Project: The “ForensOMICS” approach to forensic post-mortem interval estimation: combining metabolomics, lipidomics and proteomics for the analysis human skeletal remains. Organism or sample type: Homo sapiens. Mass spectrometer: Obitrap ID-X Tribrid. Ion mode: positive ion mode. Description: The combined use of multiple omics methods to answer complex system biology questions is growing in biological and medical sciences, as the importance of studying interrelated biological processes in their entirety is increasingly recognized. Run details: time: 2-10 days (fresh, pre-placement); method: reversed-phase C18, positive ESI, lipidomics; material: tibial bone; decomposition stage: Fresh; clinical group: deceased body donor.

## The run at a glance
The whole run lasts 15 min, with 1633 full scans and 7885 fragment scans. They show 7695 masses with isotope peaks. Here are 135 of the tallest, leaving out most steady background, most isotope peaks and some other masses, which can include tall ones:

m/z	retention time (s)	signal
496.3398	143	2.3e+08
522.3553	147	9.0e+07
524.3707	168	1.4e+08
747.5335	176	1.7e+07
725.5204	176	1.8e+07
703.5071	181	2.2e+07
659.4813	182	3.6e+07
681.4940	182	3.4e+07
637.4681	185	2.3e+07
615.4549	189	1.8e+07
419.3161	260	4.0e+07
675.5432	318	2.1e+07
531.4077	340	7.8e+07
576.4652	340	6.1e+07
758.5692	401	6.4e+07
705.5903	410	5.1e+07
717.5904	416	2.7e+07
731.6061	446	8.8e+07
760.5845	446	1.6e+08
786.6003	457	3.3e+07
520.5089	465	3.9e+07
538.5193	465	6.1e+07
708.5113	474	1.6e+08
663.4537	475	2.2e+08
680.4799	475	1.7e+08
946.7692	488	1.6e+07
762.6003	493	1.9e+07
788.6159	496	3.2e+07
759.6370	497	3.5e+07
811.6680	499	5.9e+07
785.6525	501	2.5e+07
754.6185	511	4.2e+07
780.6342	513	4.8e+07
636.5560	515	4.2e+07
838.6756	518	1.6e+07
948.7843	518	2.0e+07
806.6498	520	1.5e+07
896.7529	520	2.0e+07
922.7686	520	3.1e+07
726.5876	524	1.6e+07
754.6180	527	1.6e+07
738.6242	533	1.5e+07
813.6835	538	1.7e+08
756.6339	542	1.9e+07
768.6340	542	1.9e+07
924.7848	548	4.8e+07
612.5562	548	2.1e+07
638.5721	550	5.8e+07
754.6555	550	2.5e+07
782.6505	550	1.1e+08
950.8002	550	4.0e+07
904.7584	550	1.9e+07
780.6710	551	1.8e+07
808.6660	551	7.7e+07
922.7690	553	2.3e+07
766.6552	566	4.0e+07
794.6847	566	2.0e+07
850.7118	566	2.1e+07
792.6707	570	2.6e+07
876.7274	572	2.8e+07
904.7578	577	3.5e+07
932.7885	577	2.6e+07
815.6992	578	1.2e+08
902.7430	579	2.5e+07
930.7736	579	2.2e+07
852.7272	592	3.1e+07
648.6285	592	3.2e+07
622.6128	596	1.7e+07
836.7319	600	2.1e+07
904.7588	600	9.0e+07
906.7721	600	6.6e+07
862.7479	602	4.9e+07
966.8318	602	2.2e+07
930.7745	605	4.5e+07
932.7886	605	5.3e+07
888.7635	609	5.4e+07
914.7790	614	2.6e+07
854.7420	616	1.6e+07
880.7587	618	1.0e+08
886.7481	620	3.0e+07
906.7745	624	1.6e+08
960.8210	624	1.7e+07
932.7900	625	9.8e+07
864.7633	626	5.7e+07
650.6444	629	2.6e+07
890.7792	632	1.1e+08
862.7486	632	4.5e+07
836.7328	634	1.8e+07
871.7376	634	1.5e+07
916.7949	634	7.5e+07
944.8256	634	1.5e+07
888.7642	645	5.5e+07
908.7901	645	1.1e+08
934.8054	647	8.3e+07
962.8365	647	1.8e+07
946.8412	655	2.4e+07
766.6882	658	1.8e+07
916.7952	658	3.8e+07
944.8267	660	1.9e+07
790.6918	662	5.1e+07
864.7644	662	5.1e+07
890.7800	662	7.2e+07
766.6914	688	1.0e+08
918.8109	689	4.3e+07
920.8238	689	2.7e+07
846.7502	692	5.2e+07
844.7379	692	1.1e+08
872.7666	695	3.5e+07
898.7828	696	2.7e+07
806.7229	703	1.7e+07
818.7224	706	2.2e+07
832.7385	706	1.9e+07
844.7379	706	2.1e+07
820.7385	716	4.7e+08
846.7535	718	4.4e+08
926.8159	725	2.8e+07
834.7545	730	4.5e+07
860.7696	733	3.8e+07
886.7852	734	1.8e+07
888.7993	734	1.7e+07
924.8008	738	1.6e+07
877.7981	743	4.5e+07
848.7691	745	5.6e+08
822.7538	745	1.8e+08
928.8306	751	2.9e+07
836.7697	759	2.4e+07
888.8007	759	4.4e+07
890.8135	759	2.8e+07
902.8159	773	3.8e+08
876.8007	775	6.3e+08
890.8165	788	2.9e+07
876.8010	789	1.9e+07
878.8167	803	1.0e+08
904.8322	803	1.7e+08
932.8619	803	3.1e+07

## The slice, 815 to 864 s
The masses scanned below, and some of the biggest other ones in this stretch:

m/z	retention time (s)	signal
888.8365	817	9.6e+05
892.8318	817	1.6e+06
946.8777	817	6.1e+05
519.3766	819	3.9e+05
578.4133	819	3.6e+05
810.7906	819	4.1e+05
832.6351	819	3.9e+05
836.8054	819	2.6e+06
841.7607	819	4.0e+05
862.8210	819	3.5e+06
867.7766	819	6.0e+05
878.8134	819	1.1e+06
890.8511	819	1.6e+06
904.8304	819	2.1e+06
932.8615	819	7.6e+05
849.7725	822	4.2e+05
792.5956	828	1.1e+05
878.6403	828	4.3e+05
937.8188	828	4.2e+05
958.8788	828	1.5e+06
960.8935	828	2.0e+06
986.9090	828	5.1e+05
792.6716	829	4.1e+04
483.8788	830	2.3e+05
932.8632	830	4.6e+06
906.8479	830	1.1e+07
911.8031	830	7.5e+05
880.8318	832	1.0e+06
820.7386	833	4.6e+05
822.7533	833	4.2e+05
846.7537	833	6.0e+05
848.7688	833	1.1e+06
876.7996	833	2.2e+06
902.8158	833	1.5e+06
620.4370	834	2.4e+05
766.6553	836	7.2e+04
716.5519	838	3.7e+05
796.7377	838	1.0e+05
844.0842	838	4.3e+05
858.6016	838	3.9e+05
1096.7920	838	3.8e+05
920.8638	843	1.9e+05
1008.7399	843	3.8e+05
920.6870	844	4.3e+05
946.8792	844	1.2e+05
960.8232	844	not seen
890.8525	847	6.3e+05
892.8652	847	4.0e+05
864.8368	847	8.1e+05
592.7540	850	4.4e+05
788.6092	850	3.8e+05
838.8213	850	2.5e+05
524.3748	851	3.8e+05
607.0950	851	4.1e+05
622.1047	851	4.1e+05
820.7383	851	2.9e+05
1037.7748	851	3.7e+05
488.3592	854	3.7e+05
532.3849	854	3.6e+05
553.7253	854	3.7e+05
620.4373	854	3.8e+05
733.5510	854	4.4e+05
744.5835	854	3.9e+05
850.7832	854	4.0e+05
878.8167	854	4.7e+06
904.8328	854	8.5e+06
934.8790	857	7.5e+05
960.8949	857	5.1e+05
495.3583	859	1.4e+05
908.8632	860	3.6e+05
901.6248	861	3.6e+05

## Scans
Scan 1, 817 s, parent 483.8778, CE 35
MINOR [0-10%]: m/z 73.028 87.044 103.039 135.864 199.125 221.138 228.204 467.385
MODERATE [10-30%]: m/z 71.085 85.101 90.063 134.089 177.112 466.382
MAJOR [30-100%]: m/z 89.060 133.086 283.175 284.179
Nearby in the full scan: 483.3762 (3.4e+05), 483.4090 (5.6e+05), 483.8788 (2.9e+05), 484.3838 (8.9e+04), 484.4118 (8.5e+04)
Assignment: Small ions: 133.086 C6H13O3+, 103.039 C4H7O3+, 89.060 C4H9O2+, 87.044 C4H7O2+, 85.101 C6H13+, 73.028 C3H5O2+, 71.085 C5H11+. Possible markers: 133.086 (polyethylene glycol unit), 89.060 (polyethylene glycol unit). The spectrum may be mixed.

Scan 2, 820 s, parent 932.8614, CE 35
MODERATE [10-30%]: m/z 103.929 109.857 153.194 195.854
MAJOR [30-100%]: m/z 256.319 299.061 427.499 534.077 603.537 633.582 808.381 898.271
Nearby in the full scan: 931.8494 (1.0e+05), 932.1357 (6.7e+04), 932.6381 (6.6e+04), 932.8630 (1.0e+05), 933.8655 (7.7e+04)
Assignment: Ion C59H114NO6+, likely [M+NH4]+ of C59H110O6; structure open. Much of the strong signal is not assigned to this ion. The spectrum may be mixed.

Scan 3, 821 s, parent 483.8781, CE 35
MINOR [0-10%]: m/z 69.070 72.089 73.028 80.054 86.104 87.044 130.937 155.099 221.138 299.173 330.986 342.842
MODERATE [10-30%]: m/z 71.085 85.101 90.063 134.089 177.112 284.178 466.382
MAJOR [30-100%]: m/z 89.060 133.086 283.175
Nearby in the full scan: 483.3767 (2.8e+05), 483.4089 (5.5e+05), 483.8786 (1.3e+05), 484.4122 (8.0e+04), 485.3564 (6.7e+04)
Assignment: Small ions: 133.086 C6H13O3+, 89.060 C4H9O2+, 87.044 C4H7O2+, 85.101 C6H13+, 73.028 C3H5O2+, 71.085 C5H11+. Possible markers: 133.086 (polyethylene glycol unit), 89.060 (polyethylene glycol unit). The spectrum may be mixed.

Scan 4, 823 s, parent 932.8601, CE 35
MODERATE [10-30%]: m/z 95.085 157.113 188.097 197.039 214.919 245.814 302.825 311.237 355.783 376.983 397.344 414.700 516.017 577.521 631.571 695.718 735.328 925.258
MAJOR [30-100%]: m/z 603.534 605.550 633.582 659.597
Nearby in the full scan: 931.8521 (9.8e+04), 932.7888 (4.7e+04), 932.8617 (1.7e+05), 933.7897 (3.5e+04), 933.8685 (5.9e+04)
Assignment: Lipid: TG 56:2 (C59H110O6, [M+NH4]+). Sum composition; the individual chains are not resolved.
Fragment ions: 95.085 C7H11+; 311.237 C22H31O+; 603.534 C39H71O4+; 605.550 C39H73O4+; 633.582 C41H77O4+; 659.597 C43H79O4+

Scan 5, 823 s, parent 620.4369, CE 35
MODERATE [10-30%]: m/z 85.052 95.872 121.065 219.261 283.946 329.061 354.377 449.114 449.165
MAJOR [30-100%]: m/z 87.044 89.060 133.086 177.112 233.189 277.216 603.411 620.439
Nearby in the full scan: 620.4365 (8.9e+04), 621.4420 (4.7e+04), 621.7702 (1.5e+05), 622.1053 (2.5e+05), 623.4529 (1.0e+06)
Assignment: The ion is C32H62NO10+.
Fragment ions: 87.044 C4H7O2+; 89.060 C4H9O2+; 121.065 C8H9O+; 133.086 C6H13O3+; 177.112 C8H17O4+; 233.189 C16H25O+; 277.216 C18H29O2+; 603.411 C32H59O10+; 620.439 precursor

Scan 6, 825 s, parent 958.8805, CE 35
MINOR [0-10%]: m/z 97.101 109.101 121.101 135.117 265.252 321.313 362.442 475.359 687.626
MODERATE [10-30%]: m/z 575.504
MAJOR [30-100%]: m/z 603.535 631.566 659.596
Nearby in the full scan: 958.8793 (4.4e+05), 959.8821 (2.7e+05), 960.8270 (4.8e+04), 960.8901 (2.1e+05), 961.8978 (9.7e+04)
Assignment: [M+NH4]+ of TG 58:3, C61H112O6 (rule-based lipid annotation). Sum composition; the individual chains are not resolved.
Fragment ions: 109.101 C8H13+; 135.117 C10H15+; 575.504 C37H67O4+; 603.535 C39H71O4+; 631.566 C41H75O4+; 659.596 C43H79O4+; 687.626 C45H83O4+

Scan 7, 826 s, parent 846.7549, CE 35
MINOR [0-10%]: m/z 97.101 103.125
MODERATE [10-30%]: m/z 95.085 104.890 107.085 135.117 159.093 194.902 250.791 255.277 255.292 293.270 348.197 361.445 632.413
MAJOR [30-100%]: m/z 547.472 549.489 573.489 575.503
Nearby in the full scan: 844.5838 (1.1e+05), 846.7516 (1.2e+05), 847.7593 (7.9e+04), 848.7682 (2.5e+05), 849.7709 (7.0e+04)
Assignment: [M+NH4]+ of TG 50:3, C53H96O6 (rule-based lipid annotation). Sum composition; the individual chains are not resolved.
Fragment ions: 95.085 C7H11+; 97.101 C7H13+; 107.085 C8H11+; 135.117 C10H15+; 547.472 C35H63O4+; 573.489 C37H65O4+; 575.503 C37H67O4+

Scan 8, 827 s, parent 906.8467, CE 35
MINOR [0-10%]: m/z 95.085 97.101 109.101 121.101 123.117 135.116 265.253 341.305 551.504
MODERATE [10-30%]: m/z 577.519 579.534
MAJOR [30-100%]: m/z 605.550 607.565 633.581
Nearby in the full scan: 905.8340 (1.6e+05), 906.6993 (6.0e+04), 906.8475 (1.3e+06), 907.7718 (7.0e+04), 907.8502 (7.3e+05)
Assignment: triacylglycerol; TG 54:1; C57H108O6; [M+NH4]+.
Fragment ions: 95.085 C7H11+; 109.101 C8H13+; 577.519 C37H69O4+; 579.534 C37H71O4+; 605.550 C39H73O4+; 607.565 C39H75O4+; 633.581 C41H77O4+

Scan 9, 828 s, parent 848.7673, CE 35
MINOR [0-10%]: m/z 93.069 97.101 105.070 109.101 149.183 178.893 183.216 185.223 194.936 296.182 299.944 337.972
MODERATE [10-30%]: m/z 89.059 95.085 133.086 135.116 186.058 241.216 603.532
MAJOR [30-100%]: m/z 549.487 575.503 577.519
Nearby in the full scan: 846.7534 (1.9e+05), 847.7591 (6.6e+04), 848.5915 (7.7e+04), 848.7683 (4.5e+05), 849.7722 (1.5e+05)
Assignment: Level 3: TG 50:2 | C53H98O6 | [M+NH4]+.
Fragment ions: 93.069 C7H9+; 95.085 C7H11+; 97.101 C7H13+; 105.070 C8H9+; 109.101 C8H13+; 135.116 C10H15+; 241.216 C15H29O2+; 549.487 C35H65O4+; 575.503 C37H67O4+; 577.519 C37H69O4+; 603.532 C39H71O4+

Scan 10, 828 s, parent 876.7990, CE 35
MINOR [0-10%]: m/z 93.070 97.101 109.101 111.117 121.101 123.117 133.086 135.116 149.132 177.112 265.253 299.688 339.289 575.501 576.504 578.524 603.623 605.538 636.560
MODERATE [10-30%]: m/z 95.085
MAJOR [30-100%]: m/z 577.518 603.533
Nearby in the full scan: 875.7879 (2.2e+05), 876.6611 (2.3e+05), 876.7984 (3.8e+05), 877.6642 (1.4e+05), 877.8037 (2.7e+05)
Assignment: Lipid: TG 52:2 (C55H102O6, [M+NH4]+). Sum composition; the individual chains are not resolved.
Fragment ions: 95.085 C7H11+; 97.101 C7H13+; 109.101 C8H13+; 135.116 C10H15+; 265.253 C18H33O+; 577.518 C37H69O4+; 603.533 C39H71O4+

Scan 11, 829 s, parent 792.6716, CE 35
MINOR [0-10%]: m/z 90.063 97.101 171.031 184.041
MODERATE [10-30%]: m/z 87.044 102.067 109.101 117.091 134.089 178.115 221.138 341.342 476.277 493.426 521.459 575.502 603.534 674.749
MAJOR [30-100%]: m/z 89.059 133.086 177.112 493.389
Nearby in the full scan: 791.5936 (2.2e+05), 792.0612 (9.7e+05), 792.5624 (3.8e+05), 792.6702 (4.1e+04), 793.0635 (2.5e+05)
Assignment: Tentative composition C48H90NO7+. The spectrum may be mixed.
Fragment ions: 87.044 C4H7O2+; 97.101 C7H13+; 109.101 C8H13+; 117.091 C6H13O2+; 341.342 C22H45O2+; 493.389 C30H53O5+; 493.426 C31H57O4+; 575.502 C37H67O4+; 603.534 C39H71O4+

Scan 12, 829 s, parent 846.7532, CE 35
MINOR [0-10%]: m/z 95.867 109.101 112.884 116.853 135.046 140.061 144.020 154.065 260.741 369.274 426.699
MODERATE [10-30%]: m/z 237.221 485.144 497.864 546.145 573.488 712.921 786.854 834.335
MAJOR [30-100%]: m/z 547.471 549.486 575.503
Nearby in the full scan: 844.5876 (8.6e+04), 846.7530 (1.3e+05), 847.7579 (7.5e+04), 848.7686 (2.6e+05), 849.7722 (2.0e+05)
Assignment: [M+NH4]+ of TG 50:3, C53H96O6 (rule-based lipid annotation).
Fragment ions: 109.101 C8H13+; 154.065 C11H8N+; 237.221 C16H29O+; 547.471 C35H63O4+; 549.486 C35H65O4+; 573.488 C37H65O4+; 575.503 C37H67O4+

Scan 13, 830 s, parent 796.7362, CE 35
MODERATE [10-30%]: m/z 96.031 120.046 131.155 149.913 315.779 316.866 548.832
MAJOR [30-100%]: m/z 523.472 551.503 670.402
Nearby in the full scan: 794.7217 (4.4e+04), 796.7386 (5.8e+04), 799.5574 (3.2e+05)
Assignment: [M+NH4]+ of TG 46:0, C49H94O6 (rule-based lipid annotation).
Fragment ions: 523.472 C33H63O4+; 551.503 C35H67O4+

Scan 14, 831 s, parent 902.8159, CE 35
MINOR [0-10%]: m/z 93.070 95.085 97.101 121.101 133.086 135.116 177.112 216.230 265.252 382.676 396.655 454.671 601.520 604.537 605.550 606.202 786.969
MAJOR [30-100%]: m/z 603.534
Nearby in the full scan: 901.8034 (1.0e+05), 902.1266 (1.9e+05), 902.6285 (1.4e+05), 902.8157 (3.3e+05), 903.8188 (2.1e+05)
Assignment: Tentative composition C57H108NO6+.
Fragment ions: 95.085 C7H11+; 121.101 C9H13+; 265.252 C18H33O+; 601.520 C39H69O4+; 603.534 C39H71O4+

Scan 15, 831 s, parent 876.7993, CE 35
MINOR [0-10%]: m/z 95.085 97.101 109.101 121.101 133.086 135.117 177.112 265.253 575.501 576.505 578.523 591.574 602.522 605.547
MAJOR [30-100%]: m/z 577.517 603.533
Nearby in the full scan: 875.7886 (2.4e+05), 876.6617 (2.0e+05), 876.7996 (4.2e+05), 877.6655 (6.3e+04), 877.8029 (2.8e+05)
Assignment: [M+NH4]+ of TG 52:2, C55H102O6 (rule-based lipid annotation). Sum composition; the individual chains are not resolved.
Fragment ions: 95.085 C7H11+; 577.517 C37H69O4+; 603.533 C39H71O4+; 605.547 C39H73O4+

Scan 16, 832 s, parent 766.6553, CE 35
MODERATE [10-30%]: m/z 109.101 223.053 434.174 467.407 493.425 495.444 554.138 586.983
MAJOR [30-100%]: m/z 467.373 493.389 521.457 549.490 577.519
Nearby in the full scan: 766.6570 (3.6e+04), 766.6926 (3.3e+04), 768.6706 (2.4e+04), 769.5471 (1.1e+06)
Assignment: Tentative composition C46H88NO7+.
Fragment ions: 109.101 C8H13+; 467.373 C28H51O5+; 467.407 C29H55O4+; 493.389 C30H53O5+; 493.425 C31H57O4+; 521.457 C33H61O4+; 577.519 C37H69O4+

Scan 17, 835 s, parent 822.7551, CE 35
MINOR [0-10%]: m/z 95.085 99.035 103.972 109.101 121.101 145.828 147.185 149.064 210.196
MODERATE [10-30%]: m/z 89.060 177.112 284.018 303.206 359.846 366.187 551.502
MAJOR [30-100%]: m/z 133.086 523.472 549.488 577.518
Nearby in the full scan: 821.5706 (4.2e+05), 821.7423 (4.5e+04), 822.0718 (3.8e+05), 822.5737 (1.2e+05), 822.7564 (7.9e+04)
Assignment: Ion C51H100NO6+, likely [M+NH4]+ of C51H96O6; structure open. Likely class: Glycerolipids.
Fragment ions: 95.085 C7H11+; 109.101 C8H13+; 121.101 C9H13+; 523.472 C33H63O4+; 549.488 C35H65O4+; 551.502 C35H67O4+; 577.518 C37H69O4+

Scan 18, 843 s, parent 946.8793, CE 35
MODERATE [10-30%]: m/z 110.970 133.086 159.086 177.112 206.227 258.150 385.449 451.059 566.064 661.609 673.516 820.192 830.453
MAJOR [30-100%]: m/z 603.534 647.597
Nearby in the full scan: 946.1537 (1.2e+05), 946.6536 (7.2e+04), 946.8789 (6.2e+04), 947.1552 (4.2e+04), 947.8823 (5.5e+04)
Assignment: Tentative composition C60H116NO6+.
Fragment ions: 603.534 C39H71O4+; 647.597 C42H79O4+; 661.609 C43H81O4+

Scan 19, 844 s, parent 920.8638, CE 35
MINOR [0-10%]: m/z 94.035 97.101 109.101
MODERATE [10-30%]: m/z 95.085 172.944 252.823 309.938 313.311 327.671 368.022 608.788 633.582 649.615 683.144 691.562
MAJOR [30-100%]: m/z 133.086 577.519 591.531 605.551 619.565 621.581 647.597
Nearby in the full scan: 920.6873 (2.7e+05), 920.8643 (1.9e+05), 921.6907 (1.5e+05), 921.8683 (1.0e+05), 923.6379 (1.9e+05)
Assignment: Ion C58H114NO6+, likely [M+NH4]+ of C58H110O6; structure open. Likely class: Glycerolipids.
Fragment ions: 95.085 C7H11+; 97.101 C7H13+; 109.101 C8H13+; 313.311 C20H41O2+; 577.519 C37H69O4+; 605.551 C39H73O4+; 619.565 C40H75O4+; 621.581 C40H77O4+; 633.582 C41H77O4+; 647.597 C42H79O4+

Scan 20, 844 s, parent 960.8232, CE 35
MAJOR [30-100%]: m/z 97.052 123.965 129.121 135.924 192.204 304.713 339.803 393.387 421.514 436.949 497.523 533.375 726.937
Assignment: Tentative composition C59H110NO8+. This scan alone may not settle the call. Much of the strong signal is not assigned to this ion.

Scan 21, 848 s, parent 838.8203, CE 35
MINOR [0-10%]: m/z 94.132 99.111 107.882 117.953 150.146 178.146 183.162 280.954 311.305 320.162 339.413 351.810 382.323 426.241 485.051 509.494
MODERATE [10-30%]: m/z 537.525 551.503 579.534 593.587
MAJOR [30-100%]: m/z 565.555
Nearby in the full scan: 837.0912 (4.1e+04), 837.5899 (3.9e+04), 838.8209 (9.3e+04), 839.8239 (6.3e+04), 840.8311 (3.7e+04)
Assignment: Tentative composition C53H108NO5+.
Fragment ions: 537.525 C35H69O3+; 565.555 C37H73O3+; 593.587 C39H77O3+

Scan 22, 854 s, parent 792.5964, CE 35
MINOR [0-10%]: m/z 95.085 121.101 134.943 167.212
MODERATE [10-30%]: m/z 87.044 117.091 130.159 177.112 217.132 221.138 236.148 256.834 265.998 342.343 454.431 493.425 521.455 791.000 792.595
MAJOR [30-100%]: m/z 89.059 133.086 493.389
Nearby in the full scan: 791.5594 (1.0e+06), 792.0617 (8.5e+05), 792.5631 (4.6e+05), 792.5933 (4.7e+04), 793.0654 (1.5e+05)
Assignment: Small ions: 133.086 C6H13O3+, 130.159 C8H20N+, 121.101 C9H13+, 117.091 C6H13O2+, 95.085 C7H11+, 89.059 C4H9O2+, 87.044 C4H7O2+. Possible markers: 133.086 (polyethylene glycol unit), 89.059 (polyethylene glycol unit). The spectrum may be mixed.

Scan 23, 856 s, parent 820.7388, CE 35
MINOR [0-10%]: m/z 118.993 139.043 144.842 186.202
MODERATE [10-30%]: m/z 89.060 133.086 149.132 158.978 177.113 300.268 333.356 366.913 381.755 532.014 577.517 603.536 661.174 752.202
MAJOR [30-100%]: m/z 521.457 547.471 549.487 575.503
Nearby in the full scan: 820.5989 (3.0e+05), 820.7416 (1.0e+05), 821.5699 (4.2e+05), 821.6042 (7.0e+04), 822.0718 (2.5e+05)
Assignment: Tentative composition C51H98NO6+.
Fragment ions: 149.132 C11H17+; 300.268 C21H34N+; 521.457 C33H61O4+; 547.471 C35H63O4+; 549.487 C35H65O4+; 575.503 C37H67O4+; 577.517 C37H69O4+

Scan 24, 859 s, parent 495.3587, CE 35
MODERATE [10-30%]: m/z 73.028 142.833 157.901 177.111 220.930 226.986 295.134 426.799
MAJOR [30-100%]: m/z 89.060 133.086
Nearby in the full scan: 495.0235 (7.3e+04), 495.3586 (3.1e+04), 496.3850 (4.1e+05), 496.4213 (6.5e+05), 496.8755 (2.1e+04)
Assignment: Small ions: 133.086 C6H13O3+, 89.060 C4H9O2+, 73.028 C3H5O2+. Possible markers: 133.086 (polyethylene glycol unit), 89.060 (polyethylene glycol unit). The spectrum may be mixed.

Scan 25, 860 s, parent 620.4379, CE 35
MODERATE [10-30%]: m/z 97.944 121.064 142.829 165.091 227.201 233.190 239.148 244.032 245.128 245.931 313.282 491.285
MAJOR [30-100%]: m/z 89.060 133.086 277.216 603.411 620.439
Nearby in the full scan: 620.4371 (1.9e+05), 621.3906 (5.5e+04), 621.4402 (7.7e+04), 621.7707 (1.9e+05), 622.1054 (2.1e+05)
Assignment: Ion C32H62NO10+, likely [M+NH4]+ of C32H58O10; structure open.
Fragment ions: 89.060 C4H9O2+; 121.064 C8H9O+; 133.086 C6H13O3+; 165.091 C10H13O2+; 227.201 C14H27O2+; 233.190 C16H25O+; 239.148 C10H23O6+; 277.216 C18H29O2+; 491.285 C24H43O10+; 603.411 C32H59O10+; 620.439 precursor
Chance of each structure for C32H58O10 [M+NH4]+: Igepal CA, CC(C)(C)CC(C)(C)c1ccc(OCCOCCOCCOCCOCCOCCOCCOCCOCCO)cc1, p=0.29; CCCCCCCCc1ccc(OCCOCCOCCOCCOCCOCCOCCOCCOCCO)cc1, p=0.17; CCCCCCCCc1ccccc1OCCOCCOCCOCCOCCOCCOCCOCCOCCO, p=0.03; not listed, p=0.51

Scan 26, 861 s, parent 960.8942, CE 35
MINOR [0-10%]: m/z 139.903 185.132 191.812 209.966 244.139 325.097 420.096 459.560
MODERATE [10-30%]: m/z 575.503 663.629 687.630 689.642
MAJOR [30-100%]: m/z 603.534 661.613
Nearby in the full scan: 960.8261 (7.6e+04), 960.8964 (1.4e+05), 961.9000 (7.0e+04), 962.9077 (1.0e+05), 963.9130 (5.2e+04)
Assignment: [M+NH4]+ of TG 58:2, C61H114O6 (rule-based lipid annotation). Sum composition; the individual chains are not resolved.
Fragment ions: 185.132 C14H17+; 575.503 C37H67O4+; 603.534 C39H71O4+; 661.613 C43H81O4+; 663.629 C43H83O4+; 687.630 C45H83O4+; 689.642 C45H85O4+

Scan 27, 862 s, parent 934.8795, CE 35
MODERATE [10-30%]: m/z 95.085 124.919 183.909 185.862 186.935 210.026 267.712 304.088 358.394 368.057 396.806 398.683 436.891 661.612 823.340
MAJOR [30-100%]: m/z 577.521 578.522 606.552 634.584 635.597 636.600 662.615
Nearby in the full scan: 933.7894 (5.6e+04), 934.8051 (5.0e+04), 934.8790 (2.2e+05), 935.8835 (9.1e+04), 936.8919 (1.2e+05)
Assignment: Level 3: TG 56:1 | C59H112O6 | [M+NH4]+. Sum composition; the individual chains are not resolved.
Fragment ions: 95.085 C7H11+; 635.597 C41H79O4+; 661.612 C43H81O4+

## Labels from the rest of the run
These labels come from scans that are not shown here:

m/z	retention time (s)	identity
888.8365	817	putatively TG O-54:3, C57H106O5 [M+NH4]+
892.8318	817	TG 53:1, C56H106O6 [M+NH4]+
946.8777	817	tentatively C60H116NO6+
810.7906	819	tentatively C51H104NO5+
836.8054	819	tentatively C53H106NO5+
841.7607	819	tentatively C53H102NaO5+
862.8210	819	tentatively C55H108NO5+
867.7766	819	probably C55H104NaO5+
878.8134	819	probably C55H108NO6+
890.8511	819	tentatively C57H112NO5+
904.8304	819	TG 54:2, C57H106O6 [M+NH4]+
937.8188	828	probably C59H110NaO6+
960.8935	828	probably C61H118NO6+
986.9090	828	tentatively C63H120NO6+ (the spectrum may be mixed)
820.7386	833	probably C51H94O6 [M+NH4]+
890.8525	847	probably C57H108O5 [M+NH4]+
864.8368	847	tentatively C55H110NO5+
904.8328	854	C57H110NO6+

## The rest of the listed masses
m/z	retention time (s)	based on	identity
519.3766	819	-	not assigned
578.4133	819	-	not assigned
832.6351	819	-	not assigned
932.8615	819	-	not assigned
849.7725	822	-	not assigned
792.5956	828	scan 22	not assigned
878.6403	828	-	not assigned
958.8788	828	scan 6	TG 58:3, C61H112O6 [M+NH4]+
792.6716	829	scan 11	tentatively C48H90NO7+ (the spectrum may be mixed)
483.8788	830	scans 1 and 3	not assigned
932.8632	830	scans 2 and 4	TG 56:2, C59H110O6 [M+NH4]+
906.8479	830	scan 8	TG 54:1, C57H108O6 [M+NH4]+
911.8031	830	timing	probably [M+Na]+ of the molecule that gives 906.8479 (TG 54:1)
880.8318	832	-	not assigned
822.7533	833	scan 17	probably C51H96O6 [M+NH4]+
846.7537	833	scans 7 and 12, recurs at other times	TG 50:3, C53H96O6 [M+NH4]+ (perhaps background, or a peak's tail)
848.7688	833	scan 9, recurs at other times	TG 50:2, C53H98O6 [M+NH4]+ (perhaps background, or a peak's tail)
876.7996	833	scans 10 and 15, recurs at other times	TG 52:2, C55H102O6 [M+NH4]+ (perhaps background, or a peak's tail)
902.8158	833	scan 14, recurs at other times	tentatively C57H108NO6+ (perhaps background, or a peak's tail)
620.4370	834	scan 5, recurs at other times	C32H62NO10+ (perhaps background, or a peak's tail)
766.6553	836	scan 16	tentatively C46H88NO7+
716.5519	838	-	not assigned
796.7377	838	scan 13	TG 46:0, C49H94O6 [M+NH4]+
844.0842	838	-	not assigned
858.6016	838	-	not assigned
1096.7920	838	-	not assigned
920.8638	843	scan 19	probably C58H110O6 [M+NH4]+
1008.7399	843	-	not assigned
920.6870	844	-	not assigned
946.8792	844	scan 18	tentatively C60H116NO6+
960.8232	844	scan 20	tentatively C59H110NO8+ (the spectrum may be mixed) (not in the survey scan, so doubtful)
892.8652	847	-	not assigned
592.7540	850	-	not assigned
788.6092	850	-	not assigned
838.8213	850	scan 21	tentatively C53H108NO5+
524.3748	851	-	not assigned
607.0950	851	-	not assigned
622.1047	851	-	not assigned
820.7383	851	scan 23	tentatively C51H98NO6+
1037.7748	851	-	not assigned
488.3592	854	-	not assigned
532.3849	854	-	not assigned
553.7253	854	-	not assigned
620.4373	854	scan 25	probably C32H58O10 [M+NH4]+
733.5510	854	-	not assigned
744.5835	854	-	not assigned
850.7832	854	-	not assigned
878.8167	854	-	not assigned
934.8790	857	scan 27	TG 56:1, C59H112O6 [M+NH4]+
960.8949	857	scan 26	TG 58:2, C61H114O6 [M+NH4]+
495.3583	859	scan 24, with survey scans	probably an isotope peak of 495.0238
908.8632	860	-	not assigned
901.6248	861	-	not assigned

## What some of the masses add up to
- At 830 s, 2 masses probably come from one molecule, TG 54:1 (C57H108O6): 906.8479 [M+NH4]+ and 911.8031 [M+Na]+.